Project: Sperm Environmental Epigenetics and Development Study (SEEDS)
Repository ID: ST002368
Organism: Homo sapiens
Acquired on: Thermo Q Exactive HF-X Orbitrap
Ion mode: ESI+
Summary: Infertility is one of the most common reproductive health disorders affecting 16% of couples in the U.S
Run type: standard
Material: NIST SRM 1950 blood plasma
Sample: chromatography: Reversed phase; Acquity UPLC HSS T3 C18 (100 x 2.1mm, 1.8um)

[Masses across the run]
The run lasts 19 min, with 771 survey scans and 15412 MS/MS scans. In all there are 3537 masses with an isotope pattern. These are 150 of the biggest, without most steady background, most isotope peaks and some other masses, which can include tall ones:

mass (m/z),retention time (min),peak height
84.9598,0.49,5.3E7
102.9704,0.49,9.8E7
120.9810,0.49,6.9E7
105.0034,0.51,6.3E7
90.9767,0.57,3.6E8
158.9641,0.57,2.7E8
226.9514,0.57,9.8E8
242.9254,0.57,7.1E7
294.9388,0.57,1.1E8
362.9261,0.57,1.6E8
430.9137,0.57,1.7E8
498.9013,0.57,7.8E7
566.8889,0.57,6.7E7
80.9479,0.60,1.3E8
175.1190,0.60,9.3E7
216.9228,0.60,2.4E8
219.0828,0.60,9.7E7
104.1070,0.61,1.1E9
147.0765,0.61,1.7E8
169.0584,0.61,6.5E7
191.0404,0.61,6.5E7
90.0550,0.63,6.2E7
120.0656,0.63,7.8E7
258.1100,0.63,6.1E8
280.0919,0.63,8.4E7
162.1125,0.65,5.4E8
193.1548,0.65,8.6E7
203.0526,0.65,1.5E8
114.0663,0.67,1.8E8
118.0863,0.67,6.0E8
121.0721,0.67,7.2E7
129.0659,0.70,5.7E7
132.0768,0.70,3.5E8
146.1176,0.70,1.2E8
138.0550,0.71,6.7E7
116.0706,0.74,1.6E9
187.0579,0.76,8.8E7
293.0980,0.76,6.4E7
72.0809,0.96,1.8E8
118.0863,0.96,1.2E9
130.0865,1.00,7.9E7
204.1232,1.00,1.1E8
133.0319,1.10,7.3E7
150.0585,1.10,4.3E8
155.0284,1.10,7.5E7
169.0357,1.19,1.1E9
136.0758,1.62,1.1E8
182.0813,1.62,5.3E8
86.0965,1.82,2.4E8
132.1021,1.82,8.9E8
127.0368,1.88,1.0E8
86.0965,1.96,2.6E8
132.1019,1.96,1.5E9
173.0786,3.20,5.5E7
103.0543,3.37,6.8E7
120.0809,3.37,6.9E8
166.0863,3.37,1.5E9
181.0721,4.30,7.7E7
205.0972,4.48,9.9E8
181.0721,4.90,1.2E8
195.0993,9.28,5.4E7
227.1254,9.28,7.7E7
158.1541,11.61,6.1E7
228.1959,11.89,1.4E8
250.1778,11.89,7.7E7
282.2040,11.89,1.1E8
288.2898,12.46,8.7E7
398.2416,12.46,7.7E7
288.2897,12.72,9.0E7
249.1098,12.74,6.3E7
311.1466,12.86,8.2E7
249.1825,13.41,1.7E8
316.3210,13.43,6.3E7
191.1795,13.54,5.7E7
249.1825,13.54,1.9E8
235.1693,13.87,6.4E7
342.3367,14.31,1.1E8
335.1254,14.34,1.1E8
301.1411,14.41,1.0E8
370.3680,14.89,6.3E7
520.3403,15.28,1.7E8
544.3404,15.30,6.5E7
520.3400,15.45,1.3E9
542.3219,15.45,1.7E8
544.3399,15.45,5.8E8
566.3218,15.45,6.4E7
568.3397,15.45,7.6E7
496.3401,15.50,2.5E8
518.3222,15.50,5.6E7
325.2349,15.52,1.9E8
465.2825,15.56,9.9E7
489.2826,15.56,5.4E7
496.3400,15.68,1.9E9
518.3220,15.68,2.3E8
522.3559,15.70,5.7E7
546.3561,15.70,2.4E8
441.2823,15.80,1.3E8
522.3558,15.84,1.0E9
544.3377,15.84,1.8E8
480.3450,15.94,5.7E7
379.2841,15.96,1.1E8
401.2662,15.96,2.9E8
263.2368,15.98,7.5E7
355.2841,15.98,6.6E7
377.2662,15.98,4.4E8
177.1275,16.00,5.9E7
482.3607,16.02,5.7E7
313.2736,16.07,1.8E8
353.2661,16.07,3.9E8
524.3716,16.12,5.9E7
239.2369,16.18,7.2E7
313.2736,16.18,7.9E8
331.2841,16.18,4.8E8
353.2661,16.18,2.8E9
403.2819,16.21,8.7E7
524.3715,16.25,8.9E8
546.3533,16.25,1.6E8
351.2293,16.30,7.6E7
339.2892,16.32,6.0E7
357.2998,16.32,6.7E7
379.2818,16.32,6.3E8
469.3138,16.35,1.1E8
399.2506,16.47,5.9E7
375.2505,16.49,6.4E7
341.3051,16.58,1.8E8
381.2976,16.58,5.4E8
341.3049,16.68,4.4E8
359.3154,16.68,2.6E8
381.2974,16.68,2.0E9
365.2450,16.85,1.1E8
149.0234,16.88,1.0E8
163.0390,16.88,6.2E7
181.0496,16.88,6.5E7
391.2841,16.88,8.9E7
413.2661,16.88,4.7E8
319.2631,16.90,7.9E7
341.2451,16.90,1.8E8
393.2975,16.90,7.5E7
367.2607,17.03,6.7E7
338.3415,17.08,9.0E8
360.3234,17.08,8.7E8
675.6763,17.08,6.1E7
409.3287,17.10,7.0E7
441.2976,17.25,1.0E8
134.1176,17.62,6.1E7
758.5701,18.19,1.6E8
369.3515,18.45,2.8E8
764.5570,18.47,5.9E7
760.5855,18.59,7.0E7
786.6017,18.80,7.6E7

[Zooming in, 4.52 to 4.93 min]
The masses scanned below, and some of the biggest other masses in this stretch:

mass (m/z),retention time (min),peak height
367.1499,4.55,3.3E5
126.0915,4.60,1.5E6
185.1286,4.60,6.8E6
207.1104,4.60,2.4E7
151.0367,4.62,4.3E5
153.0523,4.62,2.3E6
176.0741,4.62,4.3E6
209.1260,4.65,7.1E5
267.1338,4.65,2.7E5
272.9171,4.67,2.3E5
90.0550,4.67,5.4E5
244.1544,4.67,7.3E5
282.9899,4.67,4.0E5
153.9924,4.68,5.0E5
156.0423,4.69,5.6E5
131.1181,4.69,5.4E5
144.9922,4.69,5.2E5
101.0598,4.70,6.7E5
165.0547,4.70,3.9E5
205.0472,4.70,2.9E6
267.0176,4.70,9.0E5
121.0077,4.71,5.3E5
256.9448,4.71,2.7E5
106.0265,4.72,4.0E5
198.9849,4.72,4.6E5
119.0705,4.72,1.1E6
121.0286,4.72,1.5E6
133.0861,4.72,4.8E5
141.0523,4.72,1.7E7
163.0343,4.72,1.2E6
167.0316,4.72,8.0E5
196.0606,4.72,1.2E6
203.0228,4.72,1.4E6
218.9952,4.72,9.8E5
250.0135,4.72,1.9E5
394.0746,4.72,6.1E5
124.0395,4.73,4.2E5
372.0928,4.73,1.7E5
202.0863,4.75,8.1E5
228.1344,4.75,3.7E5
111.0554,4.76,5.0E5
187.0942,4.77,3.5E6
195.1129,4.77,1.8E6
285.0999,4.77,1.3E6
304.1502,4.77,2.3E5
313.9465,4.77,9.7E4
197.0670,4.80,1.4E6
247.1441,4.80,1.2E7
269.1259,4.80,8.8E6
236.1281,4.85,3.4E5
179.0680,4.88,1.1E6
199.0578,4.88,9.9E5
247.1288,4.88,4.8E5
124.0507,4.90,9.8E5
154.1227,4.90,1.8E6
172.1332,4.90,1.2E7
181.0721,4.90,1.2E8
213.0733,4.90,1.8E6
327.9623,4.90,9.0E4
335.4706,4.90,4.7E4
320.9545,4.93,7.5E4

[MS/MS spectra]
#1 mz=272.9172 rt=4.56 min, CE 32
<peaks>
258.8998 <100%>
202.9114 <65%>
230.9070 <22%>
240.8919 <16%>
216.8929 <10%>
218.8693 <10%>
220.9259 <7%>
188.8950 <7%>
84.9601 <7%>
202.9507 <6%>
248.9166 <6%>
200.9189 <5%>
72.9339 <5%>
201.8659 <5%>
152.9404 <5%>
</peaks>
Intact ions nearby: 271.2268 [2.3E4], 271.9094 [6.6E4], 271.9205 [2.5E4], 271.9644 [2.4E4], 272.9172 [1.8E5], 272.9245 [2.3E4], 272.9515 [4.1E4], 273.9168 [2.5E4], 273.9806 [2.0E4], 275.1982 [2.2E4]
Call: Reads as inorganic or metal-containing ion. (p = 0.80)

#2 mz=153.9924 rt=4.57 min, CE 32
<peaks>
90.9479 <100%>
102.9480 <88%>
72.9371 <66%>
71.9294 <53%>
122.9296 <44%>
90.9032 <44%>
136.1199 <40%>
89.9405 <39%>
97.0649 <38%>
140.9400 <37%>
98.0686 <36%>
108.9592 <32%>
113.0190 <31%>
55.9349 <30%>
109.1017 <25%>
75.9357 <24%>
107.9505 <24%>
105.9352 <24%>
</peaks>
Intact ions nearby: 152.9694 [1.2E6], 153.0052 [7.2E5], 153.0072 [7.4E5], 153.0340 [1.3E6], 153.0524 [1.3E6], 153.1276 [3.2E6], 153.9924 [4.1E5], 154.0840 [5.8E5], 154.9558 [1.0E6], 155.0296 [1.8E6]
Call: Reads as inorganic or metal-containing ion. (p = 0.80) The spectrum may be mixed.

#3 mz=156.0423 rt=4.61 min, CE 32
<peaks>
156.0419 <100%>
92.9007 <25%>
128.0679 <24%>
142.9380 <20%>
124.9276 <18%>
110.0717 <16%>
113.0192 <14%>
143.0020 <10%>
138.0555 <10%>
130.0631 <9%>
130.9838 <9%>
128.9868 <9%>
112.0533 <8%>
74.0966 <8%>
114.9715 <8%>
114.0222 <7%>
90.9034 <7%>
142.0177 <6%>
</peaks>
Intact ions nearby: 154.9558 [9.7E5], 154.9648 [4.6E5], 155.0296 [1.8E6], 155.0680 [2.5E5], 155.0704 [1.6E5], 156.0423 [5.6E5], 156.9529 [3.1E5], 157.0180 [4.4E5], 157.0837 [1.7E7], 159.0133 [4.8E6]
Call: Neutral losses: CO2 to 112.0533. No formula scored well. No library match.

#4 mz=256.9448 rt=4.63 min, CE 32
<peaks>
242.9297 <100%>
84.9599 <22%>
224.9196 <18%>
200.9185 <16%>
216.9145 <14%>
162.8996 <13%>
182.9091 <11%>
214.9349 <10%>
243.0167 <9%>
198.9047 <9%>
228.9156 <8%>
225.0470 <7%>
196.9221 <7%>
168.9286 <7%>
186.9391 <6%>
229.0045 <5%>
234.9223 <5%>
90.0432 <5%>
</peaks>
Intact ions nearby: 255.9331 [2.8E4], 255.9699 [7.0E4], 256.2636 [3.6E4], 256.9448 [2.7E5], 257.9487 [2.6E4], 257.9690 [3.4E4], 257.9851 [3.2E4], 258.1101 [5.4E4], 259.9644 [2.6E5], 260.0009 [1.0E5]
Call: Reads as inorganic or metal-containing ion. (p = 0.80)

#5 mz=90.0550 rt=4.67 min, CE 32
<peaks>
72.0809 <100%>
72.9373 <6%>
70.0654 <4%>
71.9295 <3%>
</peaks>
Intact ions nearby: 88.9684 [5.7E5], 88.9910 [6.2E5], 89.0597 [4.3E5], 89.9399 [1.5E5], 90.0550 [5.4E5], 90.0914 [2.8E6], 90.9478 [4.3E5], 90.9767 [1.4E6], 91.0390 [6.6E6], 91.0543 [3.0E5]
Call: Ion formula C3H8NO2+; adduct and structure open. Much of the strong signal is not assigned to this ion. The spectrum may be mixed.

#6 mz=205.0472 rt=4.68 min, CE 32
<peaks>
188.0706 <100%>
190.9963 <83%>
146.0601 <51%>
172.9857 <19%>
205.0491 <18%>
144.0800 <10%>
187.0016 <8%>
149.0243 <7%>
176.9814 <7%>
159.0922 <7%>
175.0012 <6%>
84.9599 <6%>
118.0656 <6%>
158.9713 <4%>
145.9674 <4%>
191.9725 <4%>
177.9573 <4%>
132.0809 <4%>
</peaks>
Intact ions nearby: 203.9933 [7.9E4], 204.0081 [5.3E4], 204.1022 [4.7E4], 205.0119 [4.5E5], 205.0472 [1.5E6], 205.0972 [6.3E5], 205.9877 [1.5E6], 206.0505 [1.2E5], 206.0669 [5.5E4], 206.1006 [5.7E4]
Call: No formula scored well. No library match.

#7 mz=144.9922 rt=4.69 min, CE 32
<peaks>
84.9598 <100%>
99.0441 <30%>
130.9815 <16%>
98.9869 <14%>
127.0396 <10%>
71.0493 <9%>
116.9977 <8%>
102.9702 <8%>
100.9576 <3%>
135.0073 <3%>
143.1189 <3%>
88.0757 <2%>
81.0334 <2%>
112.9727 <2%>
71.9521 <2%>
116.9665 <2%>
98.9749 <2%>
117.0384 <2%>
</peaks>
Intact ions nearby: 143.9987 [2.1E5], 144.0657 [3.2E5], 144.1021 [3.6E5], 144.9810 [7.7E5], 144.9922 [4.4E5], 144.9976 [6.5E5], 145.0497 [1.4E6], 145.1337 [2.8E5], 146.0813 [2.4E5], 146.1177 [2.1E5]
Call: Reads as inorganic or metal-containing ion. (p = 0.80) The spectrum may be mixed.

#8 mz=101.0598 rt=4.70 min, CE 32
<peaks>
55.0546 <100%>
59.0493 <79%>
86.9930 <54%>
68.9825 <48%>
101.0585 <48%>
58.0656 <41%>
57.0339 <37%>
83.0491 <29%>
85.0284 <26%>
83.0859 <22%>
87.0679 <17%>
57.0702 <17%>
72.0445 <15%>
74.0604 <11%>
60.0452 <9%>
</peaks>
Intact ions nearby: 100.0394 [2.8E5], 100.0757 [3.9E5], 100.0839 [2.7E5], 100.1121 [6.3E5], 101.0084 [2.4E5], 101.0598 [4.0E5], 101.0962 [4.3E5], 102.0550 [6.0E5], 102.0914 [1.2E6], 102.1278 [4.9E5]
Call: [M+H]+ of C5H8O2; best candidate, uncertain: Acetylacetone, CC(=O)CC(C)=O. (p = 0.53) The spectrum may be mixed.
Ranked candidates for C5H8O2 [M+H]+:
Acetylacetone, CC(=O)CC(C)=O (53%)
Tiglic acid, CC=C(C)C(=O)O (4%)
4-pentenoic acid, C=CCCC(=O)O (3%)
3,3-Dimethylacrylic acid, CC(C)=CC(=O)O (3%)
not listed (37%)
Peak assignments:
m/z 85.0284 C4H5O2+
m/z 83.0491 C5H7O+
m/z 59.0493 C3H7O+
m/z 57.0702 C4H9+
m/z 57.0339 C3H5O+
m/z 55.0546 C4H7+

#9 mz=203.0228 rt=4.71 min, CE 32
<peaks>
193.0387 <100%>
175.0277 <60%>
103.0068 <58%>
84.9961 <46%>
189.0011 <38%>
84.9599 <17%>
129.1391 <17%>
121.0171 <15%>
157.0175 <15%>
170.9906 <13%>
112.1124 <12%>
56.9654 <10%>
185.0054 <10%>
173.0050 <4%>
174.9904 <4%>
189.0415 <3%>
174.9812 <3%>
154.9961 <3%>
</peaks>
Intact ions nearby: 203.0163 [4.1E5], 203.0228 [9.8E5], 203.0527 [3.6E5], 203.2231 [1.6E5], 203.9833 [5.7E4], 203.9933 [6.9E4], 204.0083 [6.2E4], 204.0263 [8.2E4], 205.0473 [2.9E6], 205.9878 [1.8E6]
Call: Neutral losses: CO to 175.0277. No formula scored well. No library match. The spectrum may be mixed.

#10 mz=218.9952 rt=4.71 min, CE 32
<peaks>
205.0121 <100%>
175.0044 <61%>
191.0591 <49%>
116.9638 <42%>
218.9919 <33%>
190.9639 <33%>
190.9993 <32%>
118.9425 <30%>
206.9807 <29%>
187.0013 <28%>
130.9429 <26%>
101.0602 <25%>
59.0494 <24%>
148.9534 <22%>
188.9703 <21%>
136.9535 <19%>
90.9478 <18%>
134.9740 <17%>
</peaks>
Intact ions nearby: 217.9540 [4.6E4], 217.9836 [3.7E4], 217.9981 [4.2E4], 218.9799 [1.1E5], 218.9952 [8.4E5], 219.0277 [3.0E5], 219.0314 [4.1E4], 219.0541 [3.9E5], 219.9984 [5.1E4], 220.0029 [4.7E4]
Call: Reads as metal adduct ion. (p = 0.54) The spectrum may be mixed.

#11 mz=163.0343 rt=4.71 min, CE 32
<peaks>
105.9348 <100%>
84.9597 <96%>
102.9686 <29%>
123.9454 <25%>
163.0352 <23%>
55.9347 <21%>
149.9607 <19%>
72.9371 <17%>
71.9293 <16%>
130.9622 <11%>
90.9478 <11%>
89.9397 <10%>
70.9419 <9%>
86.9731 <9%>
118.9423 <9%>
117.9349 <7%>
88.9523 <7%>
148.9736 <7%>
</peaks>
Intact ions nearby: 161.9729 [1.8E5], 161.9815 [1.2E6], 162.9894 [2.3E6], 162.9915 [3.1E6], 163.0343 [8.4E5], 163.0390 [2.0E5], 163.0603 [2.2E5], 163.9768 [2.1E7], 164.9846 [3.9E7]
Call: Reads as inorganic or metal-containing ion. (p = 0.80) The spectrum may be mixed.

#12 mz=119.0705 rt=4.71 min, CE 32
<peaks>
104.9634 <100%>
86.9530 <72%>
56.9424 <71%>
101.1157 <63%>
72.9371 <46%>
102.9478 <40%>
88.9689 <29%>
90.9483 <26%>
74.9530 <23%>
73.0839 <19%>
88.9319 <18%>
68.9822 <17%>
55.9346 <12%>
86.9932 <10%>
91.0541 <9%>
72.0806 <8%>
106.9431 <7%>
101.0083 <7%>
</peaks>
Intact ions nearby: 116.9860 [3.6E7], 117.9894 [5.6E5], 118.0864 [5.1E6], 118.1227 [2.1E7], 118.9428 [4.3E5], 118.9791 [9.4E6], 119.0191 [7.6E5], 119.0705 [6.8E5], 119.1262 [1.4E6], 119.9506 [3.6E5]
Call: Ion formula C5H11O3+; adduct and structure open. This ion alone may not settle the call. Much of the strong signal is not assigned to this ion. The spectrum may be mixed.

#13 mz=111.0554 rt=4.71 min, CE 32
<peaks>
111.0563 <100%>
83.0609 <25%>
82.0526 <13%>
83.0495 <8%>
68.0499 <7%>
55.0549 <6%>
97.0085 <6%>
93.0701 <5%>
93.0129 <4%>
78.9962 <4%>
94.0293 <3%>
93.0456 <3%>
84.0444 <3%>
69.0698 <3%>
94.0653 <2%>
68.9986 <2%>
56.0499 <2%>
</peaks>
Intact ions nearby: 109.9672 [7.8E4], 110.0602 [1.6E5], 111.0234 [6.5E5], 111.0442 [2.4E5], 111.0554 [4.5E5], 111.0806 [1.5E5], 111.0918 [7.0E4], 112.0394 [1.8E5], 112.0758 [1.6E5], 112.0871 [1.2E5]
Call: C5H7N2O+; most likely C5H6N2O as [M+H]+. No structure assigned. (p = 0.83) The spectrum may be mixed.
Ranked candidates for C5H6N2O [M+H]+:
Imidazole-4-acetaldehyde, O=CCc1c[nH]cn1 (44%)
not listed (56%)
Peak assignments:
m/z 111.0563 C5H7N2O+ precursor
m/z 94.0293 C5H4NO+
m/z 93.0456 C5H5N2+
m/z 84.0444 C4H6NO+
m/z 83.0609 C4H7N2+
m/z 68.0499 C4H6N+
m/z 56.0499 C3H6N+
m/z 55.0549 C4H7+

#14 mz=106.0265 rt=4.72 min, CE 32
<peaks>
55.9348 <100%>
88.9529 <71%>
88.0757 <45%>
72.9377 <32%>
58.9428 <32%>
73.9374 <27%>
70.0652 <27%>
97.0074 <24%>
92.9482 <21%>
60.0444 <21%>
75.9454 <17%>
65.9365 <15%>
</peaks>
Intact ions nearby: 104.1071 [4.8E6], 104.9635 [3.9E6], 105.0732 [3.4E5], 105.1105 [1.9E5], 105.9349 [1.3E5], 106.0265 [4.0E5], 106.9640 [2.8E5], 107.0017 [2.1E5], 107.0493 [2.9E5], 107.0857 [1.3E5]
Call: No formula scored well. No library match.

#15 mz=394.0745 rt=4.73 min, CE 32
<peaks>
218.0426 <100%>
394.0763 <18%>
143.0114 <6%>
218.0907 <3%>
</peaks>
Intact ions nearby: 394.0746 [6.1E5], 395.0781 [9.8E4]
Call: Ion formula probably C15H17NNaO10+. (p = 0.86).
Peak assignments:
m/z 394.0763 C15H17NNaO10+ precursor
m/z 218.0426 C9H9NNaO4+
m/z 143.0114 C7H4NaO2+

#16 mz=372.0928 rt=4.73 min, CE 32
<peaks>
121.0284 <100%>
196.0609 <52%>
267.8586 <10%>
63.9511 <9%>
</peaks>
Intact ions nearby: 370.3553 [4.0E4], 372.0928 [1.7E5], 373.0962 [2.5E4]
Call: C15H18NO10+; most likely C15H17NO10 as [M+H]+. No structure assigned. (p = 0.81).
Peak assignments:
m/z 196.0609 C9H10NO4+
m/z 121.0284 C7H5O2+

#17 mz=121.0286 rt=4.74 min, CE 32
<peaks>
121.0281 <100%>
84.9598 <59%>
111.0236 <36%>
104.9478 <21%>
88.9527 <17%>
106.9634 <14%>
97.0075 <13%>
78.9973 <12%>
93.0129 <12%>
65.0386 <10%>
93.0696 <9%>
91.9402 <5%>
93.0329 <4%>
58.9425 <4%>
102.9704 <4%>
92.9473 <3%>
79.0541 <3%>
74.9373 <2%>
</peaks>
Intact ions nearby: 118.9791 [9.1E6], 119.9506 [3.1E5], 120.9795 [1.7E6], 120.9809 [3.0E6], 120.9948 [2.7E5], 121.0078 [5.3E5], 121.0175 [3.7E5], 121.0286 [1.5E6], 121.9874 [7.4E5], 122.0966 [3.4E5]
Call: Ion formula C7H5O2+; adduct and structure open. Possibly formed in the source. Much of the strong signal is not assigned to this ion. The spectrum may be mixed.

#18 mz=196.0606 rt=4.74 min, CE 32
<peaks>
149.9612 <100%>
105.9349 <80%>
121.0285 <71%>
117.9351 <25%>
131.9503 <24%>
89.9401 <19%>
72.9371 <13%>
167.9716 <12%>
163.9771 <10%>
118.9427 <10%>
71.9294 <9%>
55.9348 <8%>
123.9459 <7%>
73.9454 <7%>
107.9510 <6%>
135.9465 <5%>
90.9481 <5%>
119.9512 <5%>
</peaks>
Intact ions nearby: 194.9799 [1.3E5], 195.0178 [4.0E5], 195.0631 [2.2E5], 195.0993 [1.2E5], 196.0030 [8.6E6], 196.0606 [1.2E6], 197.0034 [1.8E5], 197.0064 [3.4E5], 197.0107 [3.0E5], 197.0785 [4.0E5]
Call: Ion formula C9H10NO4+; adduct and structure open. Much of the strong signal is not assigned to this ion. The spectrum may be mixed.

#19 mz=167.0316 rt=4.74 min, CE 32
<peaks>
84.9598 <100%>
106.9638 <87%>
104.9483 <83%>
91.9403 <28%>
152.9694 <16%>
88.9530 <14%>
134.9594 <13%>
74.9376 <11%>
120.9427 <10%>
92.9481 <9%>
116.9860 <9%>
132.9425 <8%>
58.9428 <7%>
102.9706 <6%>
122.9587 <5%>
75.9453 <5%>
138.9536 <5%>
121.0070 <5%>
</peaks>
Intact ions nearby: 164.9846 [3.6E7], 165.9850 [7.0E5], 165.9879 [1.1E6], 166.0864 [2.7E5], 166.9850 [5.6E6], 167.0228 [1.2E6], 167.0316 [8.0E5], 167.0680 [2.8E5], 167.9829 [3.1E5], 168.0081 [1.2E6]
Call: Ion formula probably C6H8NaO4+. This ion alone may not settle the call. Much of the strong signal is not assigned to this ion. The spectrum may be mixed.

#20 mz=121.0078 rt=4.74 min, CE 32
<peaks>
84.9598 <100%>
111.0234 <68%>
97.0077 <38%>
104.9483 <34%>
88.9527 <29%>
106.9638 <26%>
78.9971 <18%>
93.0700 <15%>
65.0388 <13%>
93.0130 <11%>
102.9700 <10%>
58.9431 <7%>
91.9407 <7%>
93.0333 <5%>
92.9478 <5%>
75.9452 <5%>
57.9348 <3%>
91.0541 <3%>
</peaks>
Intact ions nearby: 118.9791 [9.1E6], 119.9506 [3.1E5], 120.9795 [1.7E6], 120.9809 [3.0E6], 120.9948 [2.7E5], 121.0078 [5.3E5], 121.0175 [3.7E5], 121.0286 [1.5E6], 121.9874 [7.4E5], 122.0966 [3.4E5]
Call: Reads as inorganic or metal-containing ion. A better scan would help confirm this. (p = 0.78) The spectrum may be mixed.

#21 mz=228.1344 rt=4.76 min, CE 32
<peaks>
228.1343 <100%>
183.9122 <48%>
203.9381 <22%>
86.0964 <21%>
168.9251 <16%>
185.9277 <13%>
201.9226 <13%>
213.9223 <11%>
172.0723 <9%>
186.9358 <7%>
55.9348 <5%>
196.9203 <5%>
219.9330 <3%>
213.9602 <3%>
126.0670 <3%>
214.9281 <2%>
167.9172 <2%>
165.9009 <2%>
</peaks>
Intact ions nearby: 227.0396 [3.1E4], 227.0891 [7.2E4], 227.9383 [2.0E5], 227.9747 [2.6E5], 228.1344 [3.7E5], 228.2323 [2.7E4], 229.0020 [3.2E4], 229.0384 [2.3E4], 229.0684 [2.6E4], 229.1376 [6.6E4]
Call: Ion formula C10H18N3O3+; adduct and structure open. A better scan would help confirm this. The spectrum may be mixed.

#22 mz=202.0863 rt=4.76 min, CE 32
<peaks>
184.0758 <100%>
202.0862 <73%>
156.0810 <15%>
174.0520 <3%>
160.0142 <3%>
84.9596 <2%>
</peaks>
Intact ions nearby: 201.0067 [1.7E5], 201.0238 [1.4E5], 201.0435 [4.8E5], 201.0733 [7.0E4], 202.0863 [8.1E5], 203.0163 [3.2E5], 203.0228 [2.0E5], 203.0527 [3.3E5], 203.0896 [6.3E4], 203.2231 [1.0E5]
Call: Neutral losses: H2O to 184.0758, CH2O2 to 156.0810. Formula candidates: C12H12NO2+ 0.96. Top candidate: [M+H]+ of C12H11NO2. If C12H12NO2+: peaks explained: 184.0758 C12H10NO+, 156.0810 C11H10N+. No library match.

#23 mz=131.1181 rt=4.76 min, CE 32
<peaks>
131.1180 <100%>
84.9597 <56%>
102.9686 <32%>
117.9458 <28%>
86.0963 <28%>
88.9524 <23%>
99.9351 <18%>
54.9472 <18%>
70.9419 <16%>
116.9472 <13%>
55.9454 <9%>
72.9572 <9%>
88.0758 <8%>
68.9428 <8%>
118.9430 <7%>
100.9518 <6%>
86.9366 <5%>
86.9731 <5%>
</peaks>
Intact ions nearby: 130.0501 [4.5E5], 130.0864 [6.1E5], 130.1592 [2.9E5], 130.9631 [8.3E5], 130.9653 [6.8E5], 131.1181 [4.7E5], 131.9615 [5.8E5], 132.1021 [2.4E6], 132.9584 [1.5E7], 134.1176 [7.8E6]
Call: Reads as inorganic or metal-containing ion. (p = 0.80) The spectrum may be mixed.

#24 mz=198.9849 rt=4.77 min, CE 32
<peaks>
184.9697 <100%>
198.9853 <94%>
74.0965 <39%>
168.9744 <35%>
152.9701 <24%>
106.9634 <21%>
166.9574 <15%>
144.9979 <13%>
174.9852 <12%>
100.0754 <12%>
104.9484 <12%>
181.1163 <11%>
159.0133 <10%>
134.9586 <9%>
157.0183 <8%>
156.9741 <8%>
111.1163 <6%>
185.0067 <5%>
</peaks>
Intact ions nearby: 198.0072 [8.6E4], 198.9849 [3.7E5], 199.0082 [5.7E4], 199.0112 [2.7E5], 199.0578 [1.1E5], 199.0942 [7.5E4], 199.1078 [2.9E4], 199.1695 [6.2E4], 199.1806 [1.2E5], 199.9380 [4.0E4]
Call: Reads as inorganic or metal-containing ion. (p = 0.80) The spectrum may be mixed.

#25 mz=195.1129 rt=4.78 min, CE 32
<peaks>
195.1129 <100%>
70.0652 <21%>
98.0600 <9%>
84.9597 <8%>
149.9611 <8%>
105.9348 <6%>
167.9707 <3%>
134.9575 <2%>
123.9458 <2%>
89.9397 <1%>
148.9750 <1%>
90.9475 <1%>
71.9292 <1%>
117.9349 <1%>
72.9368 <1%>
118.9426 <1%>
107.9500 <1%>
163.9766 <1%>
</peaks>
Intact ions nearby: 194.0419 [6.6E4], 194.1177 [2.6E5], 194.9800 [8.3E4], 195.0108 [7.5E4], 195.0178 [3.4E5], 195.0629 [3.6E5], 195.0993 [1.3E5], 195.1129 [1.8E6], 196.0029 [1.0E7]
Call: Ion formula probably C10H15N2O2+. (p = 0.84).
Ranked candidates for C10H14N2O2 [M+H]+:
O=C1C2CCCN2C(=O)C2CCCN12 (22%)
not listed (78%)
Peak assignments:
m/z 195.1129 C10H15N2O2+ precursor
m/z 98.0600 C5H8NO+
m/z 70.0652 C4H8N+

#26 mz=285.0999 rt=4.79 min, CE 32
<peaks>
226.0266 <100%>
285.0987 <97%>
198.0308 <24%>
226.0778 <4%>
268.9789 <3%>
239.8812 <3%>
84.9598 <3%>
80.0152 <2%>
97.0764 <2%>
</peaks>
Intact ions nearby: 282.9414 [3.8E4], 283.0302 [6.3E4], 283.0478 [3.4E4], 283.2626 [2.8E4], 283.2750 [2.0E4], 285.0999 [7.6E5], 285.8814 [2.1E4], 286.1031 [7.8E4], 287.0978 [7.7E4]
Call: Ion formula C14H18KN2O2+; adduct and structure open. This ion alone may not settle the call. (p = 0.98).
Peak assignments:
m/z 285.0987 C14H18KN2O2+ precursor
m/z 226.0266 C11H9KNO2+

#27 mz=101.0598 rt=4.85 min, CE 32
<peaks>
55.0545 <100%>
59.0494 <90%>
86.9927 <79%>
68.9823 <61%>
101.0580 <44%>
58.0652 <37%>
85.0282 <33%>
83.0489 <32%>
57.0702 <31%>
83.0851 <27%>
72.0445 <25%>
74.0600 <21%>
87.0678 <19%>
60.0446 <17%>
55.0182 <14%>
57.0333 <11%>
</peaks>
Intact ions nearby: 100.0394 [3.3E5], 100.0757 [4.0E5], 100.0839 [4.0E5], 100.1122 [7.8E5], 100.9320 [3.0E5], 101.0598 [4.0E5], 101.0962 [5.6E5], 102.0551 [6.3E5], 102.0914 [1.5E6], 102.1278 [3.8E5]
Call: [M+H]+ of C5H8O2; best candidate, uncertain: Acetylacetone, CC(=O)CC(C)=O. (p = 0.53) The spectrum may be mixed.
Ranked candidates for C5H8O2 [M+H]+:
Acetylacetone, CC(=O)CC(C)=O (53%)
Tiglic acid, CC=C(C)C(=O)O (4%)
4-pentenoic acid, C=CCCC(=O)O (3%)
3,3-Dimethylacrylic acid, CC(C)=CC(=O)O (3%)
not listed (37%)
Peak assignments:
m/z 85.0282 C4H5O2+
m/z 83.0489 C5H7O+
m/z 59.0494 C3H7O+
m/z 57.0702 C4H9+
m/z 57.0333 C3H5O+
m/z 55.0545 C4H7+
m/z 55.0182 C3H3O+

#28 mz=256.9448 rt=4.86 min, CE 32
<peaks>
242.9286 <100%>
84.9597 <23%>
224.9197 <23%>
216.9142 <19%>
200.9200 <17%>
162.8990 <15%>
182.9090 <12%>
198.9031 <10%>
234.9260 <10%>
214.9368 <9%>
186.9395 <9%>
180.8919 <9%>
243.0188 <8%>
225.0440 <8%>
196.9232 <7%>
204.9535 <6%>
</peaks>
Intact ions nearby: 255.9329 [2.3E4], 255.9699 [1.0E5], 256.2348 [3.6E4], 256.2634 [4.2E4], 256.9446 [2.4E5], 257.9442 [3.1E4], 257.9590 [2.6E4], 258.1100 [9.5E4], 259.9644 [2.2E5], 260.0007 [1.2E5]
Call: Reads as inorganic or metal-containing ion. (p = 0.80)

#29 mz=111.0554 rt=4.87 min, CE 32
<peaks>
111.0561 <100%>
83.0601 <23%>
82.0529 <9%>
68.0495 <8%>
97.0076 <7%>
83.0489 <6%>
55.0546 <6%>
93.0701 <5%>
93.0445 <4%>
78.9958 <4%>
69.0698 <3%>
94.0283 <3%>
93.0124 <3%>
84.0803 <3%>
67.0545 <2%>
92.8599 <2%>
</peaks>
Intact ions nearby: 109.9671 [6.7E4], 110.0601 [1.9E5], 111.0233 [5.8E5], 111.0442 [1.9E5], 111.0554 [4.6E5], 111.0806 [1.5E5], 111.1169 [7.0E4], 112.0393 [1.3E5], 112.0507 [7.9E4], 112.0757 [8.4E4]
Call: C5H7N2O+; most likely C5H6N2O as [M+H]+. No structure assigned. (p = 0.80) The spectrum may be mixed.
Ranked candidates for C5H6N2O [M+H]+:
Imidazole-4-acetaldehyde, O=CCc1c[nH]cn1 (25%)
not listed (75%)
Peak assignments:
m/z 111.0561 C5H7N2O+ precursor
m/z 94.0283 C5H4NO+
m/z 93.0445 C5H5N2+
m/z 83.0601 C4H7N2+
m/z 68.0495 C4H6N+
m/z 55.0546 C4H7+

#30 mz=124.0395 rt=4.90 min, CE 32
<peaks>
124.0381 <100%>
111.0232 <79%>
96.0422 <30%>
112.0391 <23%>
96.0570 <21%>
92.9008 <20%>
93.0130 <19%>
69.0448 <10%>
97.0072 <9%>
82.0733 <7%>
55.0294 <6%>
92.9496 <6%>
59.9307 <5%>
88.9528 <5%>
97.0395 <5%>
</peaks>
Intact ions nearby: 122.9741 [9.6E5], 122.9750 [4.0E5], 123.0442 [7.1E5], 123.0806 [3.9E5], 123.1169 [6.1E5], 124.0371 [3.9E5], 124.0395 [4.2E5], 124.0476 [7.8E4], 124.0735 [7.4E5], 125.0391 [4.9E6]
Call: Ion formula probably C6H6NO2+. The call may need more than this one scan. The spectrum may be mixed.

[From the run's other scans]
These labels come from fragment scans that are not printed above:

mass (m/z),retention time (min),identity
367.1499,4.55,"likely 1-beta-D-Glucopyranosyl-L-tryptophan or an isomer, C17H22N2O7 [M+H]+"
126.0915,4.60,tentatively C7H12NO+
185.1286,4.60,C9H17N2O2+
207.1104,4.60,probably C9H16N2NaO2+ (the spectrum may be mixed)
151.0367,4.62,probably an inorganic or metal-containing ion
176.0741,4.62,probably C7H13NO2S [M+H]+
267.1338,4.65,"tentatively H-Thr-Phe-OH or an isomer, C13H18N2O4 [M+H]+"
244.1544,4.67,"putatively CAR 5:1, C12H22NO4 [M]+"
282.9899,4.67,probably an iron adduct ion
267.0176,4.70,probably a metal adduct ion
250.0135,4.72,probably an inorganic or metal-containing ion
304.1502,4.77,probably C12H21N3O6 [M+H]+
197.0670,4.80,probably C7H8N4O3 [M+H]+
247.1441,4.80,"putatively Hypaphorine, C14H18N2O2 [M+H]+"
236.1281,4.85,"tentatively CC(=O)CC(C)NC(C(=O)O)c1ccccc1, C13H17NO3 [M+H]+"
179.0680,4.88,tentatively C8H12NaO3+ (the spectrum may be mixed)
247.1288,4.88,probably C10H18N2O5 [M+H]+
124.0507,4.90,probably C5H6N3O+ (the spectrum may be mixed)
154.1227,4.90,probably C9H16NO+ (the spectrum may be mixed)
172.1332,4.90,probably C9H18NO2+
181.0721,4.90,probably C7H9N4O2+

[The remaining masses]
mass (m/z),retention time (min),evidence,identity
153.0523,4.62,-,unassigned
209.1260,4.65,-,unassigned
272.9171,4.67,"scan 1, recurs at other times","probably an inorganic or metal-containing ion (perhaps background, or a peak's tail)"
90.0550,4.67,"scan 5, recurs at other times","probably C3H8NO2+ (the spectrum may be mixed) (perhaps background, or a peak's tail)"
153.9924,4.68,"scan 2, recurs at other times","probably an inorganic or metal-containing ion (perhaps background, or a peak's tail)"
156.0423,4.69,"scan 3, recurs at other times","unassigned (perhaps background, or a peak's tail)"
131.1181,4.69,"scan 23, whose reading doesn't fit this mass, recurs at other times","unassigned (perhaps background, or a peak's tail)"
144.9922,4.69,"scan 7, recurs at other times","probably an inorganic or metal-containing ion (perhaps background, or a peak's tail)"
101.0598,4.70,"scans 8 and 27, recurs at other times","tentatively Acetylacetone, C5H8O2 [M+H]+ (the spectrum may be mixed) (perhaps background, or a peak's tail)"
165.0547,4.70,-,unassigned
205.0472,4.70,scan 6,unassigned
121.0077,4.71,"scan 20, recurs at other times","probably an inorganic or metal-containing ion (perhaps background, or a peak's tail)"
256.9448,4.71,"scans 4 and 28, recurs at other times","probably an inorganic or metal-containing ion (perhaps background, or a peak's tail)"
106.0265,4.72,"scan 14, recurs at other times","unassigned (perhaps background, or a peak's tail)"
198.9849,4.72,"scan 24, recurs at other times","probably an inorganic or metal-containing ion (perhaps background, or a peak's tail)"
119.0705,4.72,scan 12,"probably C5H11O3+ (the spectrum may be mixed), which with 141.0523 and 163.0343 fits [M+H]+ of C5H10O3"
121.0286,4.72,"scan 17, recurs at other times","probably C7H5O2+ (the spectrum may be mixed) (perhaps background, or a peak's tail)"
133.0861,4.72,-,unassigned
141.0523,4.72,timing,probably [M+Na]+ of the molecule that gives 119.0705 (C5H10O3)
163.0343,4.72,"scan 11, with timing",probably [M+2Na-H]+ of the molecule that gives 119.0705 (C5H10O3)
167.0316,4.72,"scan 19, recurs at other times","tentatively C6H8NaO4+ (the spectrum may be mixed) (perhaps background, or a peak's tail)"
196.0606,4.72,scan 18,probably C9H10NO4+ (the spectrum may be mixed)
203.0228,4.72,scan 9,unassigned
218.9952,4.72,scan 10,probably a metal adduct ion
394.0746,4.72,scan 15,tentatively C15H17NNaO10+
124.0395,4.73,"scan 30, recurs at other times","tentatively C6H6NO2+ (the spectrum may be mixed) (perhaps background, or a peak's tail)"
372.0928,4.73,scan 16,probably C15H17NO10 [M+H]+
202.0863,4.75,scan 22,unassigned
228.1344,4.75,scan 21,probably C10H18N3O3+ (the spectrum may be mixed)
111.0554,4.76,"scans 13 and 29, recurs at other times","probably C5H6N2O [M+H]+ (the spectrum may be mixed) (perhaps background, or a peak's tail)"
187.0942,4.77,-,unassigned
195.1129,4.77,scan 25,tentatively C10H15N2O2+
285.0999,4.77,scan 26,probably C14H18KN2O2+
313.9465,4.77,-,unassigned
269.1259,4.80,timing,probably [M+Na]+ of the molecule that gives 247.1441 (putatively Hypaphorine)
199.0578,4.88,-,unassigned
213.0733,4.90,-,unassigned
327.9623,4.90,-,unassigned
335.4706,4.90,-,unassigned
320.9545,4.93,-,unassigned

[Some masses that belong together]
- At 4.72 min, 3 masses probably come from one molecule, C5H10O3: 119.0705 [M+H]+, 141.0523 [M+Na]+ and 163.0343 [M+2Na-H]+.
- At 4.80 min, 2 masses probably come from one molecule, putatively Hypaphorine (C14H18N2O2): 247.1441 [M+H]+ and 269.1259 [M+Na]+.